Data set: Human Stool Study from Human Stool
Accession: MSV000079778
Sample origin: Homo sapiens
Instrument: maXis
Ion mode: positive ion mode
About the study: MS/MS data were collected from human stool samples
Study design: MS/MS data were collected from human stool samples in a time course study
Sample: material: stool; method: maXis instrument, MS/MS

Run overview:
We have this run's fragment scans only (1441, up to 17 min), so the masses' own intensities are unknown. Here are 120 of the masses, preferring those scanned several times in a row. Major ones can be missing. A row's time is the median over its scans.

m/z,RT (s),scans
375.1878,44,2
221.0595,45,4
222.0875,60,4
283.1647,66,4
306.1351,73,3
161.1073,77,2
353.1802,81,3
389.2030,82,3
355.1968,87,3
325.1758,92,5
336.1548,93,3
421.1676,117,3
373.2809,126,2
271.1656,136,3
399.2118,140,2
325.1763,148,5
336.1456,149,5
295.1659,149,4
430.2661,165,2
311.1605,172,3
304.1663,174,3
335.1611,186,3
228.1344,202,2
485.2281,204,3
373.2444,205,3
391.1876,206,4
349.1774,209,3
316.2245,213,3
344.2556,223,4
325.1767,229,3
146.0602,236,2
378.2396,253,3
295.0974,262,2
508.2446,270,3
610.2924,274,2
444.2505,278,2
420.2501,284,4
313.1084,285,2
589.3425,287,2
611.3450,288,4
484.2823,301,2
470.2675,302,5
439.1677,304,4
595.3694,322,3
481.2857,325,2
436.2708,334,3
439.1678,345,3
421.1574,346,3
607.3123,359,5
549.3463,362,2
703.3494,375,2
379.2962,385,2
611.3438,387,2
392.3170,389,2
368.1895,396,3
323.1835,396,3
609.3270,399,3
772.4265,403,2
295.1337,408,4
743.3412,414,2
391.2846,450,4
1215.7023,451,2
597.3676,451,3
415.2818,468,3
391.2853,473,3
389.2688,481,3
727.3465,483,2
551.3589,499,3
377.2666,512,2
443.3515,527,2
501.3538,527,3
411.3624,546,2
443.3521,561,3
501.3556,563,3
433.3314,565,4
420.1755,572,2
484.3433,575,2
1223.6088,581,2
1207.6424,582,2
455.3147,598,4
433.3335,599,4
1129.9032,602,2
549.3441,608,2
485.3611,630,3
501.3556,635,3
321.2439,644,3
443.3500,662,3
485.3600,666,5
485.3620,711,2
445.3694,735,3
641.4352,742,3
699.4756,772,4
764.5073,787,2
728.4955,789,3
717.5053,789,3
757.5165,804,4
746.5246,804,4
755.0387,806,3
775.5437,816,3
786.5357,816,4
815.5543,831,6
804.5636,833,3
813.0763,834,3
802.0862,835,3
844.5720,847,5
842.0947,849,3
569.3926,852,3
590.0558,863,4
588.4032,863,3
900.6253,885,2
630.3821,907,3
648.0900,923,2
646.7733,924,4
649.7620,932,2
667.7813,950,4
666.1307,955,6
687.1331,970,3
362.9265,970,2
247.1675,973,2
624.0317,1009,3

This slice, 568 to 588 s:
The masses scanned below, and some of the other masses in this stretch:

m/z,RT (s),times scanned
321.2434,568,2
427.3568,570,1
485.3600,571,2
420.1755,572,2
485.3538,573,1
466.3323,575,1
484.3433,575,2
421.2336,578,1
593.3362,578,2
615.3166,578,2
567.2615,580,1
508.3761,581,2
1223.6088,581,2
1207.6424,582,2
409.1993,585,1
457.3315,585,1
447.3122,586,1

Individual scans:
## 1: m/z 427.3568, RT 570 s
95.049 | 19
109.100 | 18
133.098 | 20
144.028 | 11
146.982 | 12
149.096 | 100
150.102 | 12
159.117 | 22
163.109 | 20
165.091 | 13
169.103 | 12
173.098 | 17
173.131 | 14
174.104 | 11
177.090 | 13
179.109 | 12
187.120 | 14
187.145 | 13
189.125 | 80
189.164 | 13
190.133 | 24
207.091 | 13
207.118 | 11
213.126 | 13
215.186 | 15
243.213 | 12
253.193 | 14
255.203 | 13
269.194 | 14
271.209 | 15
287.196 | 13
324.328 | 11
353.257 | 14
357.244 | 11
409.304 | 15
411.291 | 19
Best ion formula, uncertain: C29H47O2+. Much of the strong signal is not assigned to this ion.

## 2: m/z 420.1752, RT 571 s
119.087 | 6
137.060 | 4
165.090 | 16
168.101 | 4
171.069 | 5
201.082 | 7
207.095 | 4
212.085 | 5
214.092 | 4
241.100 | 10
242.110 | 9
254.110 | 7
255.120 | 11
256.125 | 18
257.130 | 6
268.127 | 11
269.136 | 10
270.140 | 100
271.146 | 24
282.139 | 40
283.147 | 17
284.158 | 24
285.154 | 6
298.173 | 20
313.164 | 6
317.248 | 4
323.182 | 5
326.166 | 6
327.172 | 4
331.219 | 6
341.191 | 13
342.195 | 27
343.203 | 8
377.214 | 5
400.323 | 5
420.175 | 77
Candidate ion formulas, none certain: C24H26N3O2S+, score 0.32.

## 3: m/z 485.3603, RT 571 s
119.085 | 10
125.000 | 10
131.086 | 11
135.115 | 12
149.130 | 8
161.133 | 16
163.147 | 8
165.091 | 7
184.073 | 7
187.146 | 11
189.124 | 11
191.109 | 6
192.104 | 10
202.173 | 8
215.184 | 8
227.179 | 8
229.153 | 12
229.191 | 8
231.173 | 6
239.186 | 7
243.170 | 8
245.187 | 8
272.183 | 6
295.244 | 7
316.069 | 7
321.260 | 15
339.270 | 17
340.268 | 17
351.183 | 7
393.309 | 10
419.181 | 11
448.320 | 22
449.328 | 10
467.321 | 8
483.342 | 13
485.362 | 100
By mass alone: 161.133 C12H17+, 131.086 C10H11+, 119.085 C9H11+.

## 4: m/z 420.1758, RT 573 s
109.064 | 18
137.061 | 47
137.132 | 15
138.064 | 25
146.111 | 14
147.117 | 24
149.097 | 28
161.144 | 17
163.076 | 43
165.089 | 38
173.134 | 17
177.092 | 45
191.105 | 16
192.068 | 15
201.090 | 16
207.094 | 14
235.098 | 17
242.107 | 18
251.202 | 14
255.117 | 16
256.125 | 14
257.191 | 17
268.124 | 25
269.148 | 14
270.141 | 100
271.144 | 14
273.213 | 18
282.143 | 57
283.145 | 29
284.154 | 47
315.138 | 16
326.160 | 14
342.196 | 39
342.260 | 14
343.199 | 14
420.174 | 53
By mass alone: 173.134 C13H17+, 149.097 C10H13O+, 147.117 C11H15+, 137.132 C10H17+.

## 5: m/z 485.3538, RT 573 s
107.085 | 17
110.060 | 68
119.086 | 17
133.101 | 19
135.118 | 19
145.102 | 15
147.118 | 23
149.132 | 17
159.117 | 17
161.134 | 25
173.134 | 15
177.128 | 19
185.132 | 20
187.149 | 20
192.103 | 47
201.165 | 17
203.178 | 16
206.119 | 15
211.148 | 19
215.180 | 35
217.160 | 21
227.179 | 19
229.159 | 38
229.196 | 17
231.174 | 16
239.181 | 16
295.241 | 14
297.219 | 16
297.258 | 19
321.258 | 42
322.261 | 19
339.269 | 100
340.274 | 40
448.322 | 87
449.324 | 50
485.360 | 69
By mass alone: 161.134 C12H17+, 159.117 C12H15+, 149.132 C11H17+, 147.118 C11H15+, 145.102 C11H13+, 133.101 C10H13+, 119.086 C9H11+.

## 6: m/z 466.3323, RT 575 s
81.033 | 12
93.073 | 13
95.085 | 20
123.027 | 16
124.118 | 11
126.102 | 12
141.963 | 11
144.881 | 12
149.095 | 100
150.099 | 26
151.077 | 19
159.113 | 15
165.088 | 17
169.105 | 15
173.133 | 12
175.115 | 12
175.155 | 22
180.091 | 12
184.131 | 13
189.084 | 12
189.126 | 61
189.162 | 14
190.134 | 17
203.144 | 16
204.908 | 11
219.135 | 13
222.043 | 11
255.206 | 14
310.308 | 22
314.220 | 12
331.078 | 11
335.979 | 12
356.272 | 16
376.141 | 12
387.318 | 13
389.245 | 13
Best ion formula, uncertain: C30H44NO3+.

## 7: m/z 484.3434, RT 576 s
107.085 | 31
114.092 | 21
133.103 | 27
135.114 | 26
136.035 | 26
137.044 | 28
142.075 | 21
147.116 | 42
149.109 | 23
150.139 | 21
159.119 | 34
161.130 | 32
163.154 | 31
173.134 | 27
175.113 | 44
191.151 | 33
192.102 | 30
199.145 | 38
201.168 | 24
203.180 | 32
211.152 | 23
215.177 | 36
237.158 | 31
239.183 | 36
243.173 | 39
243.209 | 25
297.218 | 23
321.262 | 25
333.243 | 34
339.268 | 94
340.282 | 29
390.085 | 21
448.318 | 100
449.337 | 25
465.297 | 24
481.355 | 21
Best ion formula, uncertain: C30H46NO4+. Much of the strong signal is not assigned to this ion.

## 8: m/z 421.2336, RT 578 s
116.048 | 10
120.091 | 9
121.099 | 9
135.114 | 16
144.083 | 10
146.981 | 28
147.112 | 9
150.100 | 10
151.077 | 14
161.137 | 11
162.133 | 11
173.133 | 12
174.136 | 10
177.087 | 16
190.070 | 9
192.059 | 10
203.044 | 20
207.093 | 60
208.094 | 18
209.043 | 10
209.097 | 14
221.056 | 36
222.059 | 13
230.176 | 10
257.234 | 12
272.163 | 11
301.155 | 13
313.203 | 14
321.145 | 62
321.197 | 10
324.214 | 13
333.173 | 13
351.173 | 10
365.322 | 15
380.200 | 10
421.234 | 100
[M+Na]+ of C18H39O7P; best candidate, uncertain: Tri(butoxyethyl)phosphate, CCCCOCCOP(=O)(OCCOCCCC)OCCOCCCC.

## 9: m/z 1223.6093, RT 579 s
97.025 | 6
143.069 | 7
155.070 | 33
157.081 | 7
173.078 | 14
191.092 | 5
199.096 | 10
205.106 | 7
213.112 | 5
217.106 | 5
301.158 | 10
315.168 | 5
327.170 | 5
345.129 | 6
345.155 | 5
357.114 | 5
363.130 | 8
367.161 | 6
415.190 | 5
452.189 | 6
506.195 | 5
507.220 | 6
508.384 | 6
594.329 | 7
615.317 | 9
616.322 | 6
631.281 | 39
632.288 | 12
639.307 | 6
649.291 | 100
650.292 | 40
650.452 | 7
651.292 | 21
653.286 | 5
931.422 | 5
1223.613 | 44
Best ion formula, uncertain: C58H95O27+. Much of the strong signal is not assigned to this ion.

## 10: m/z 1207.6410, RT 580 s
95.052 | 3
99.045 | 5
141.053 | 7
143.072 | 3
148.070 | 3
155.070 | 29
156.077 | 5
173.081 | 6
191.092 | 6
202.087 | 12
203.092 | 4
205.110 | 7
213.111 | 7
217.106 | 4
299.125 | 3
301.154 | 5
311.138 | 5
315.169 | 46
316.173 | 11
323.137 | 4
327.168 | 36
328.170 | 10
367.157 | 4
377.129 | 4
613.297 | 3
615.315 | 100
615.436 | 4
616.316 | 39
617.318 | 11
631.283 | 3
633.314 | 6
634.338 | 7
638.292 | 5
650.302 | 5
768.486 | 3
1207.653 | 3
Ion formula C66H88N8NaO12+; adduct and structure open. This ion alone may not settle the call. Much of the strong signal is not assigned to this ion.

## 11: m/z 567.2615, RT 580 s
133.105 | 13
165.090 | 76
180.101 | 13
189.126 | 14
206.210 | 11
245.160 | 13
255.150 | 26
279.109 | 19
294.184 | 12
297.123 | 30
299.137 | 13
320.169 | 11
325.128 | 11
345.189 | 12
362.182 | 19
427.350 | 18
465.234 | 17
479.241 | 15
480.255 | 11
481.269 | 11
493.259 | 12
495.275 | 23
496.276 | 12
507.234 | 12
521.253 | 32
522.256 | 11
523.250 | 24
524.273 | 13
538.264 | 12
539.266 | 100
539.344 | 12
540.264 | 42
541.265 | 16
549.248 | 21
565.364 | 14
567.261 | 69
Best ion formula, uncertain: C33H35N4O5+. Estimated probability 0.84.
Peaks:
- 165.090: C10H13O2+
- 189.126: C11H15N3+•
- 245.160: C10H21N4O3+
- 255.150: C16H19N2O+
- 279.109: C12H15N4O4+
- 294.184: C20H24NO+
- 297.123: C17H17N2O3+
- 299.137: C12H19N4O5+
- 325.128: C17H17N4O3+
- 362.182: C19H26N2O5+•
- 480.255: C32H34NO3+ loss of CHN3O2
- 481.269: C31H35N3O2+•
- 493.259: C31H33N4O2+ loss of C2H2O3
- 495.275: C31H35N4O2+ loss of C2O3
- 521.253: C32H33N4O3+ loss of CH2O2
- 523.250: C32H33N3O4+•
- 539.266: C32H35N4O4+ loss of CO
- 549.248: C33H33N4O4+ loss of H2O
- 567.261: C33H35N4O5+ precursor

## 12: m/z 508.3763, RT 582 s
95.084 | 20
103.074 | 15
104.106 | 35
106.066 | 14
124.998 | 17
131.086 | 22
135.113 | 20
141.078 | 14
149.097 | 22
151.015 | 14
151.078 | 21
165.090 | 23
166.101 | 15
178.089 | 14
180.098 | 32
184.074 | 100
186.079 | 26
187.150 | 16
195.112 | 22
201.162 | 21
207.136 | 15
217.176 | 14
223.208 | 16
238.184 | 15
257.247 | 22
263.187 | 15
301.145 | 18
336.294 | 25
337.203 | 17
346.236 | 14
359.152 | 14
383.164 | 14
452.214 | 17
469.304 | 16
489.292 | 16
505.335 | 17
By mass alone: 149.097 C10H13O+, 135.113 C5H15N2O2+, 131.086 C10H11+, 104.106 C5H14NO+.

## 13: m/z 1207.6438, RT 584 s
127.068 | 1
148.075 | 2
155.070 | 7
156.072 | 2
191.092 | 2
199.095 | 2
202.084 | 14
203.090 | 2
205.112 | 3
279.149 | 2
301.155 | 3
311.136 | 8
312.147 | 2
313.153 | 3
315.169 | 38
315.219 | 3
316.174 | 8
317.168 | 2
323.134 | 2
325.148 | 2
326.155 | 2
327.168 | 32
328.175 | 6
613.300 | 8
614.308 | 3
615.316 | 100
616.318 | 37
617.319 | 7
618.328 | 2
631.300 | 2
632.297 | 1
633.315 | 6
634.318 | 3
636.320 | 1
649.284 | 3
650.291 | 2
Ion formula C66H88N8NaO12+; adduct and structure open. This ion alone may not settle the call. Much of the strong signal is not assigned to this ion.

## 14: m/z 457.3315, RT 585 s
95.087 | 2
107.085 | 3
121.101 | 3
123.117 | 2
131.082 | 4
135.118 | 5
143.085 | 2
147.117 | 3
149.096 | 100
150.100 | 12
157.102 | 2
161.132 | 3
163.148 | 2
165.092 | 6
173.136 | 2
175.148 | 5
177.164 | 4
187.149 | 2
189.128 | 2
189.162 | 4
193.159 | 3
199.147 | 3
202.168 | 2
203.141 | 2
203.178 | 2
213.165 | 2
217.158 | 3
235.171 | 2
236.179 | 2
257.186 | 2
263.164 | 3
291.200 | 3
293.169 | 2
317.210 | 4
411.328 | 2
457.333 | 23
Best ion formula, uncertain: C29H45O4+. Estimated probability 0.79.
Peaks:
- 135.118: C10H15+
- 149.096: C10H13O+
- 165.092: C10H13O2+
- 175.148: C13H19+
- 457.333: C29H45O4+ precursor

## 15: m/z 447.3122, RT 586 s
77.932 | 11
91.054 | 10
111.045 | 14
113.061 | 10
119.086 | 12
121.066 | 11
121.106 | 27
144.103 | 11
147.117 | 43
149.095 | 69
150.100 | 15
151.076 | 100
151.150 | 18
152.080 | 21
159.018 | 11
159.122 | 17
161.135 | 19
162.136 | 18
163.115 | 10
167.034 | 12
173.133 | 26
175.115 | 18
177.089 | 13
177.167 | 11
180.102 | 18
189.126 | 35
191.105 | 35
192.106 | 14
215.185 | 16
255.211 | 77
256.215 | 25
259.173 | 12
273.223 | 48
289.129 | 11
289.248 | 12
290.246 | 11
Best ion formula, uncertain: C27H43O5+.

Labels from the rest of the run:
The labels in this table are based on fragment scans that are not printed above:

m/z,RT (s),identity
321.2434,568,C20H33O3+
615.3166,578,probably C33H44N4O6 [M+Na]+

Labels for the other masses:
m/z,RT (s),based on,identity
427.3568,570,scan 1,tentatively C29H47O2+ (the spectrum may be mixed)
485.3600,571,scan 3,unlabelled
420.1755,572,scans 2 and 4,unlabelled
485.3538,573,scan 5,unlabelled
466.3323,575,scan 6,tentatively C30H44NO3+
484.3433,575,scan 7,tentatively C30H46NO4+ (the spectrum may be mixed)
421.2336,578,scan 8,"tentatively Tri(butoxyethyl)phosphate, C18H39O7P [M+Na]+, usually a lab contaminant"
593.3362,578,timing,probably [M+H]+ of the molecule that gives 615.3166 (C33H44N4O6)
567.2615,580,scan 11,tentatively C33H35N4O5+
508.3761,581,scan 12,unlabelled
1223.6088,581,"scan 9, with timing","tentatively C58H95O27+ (the spectrum may be mixed), though it may just be [2M+K]+ of the molecule that gives 615.3166 (C33H44N4O6)"
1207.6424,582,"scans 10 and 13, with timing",probably [2M+Na]+ of the molecule that gives 615.3166 (C33H44N4O6)
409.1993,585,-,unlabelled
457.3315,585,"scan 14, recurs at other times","tentatively C29H45O4+ (perhaps background, or a peak's tail)"
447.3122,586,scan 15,tentatively C27H43O5+

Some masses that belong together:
- At 578 s, 3 masses probably come from one molecule, C33H44N4O6: 615.3166 [M+Na]+, 593.3362 [M+H]+ and 1207.6424 [2M+Na]+.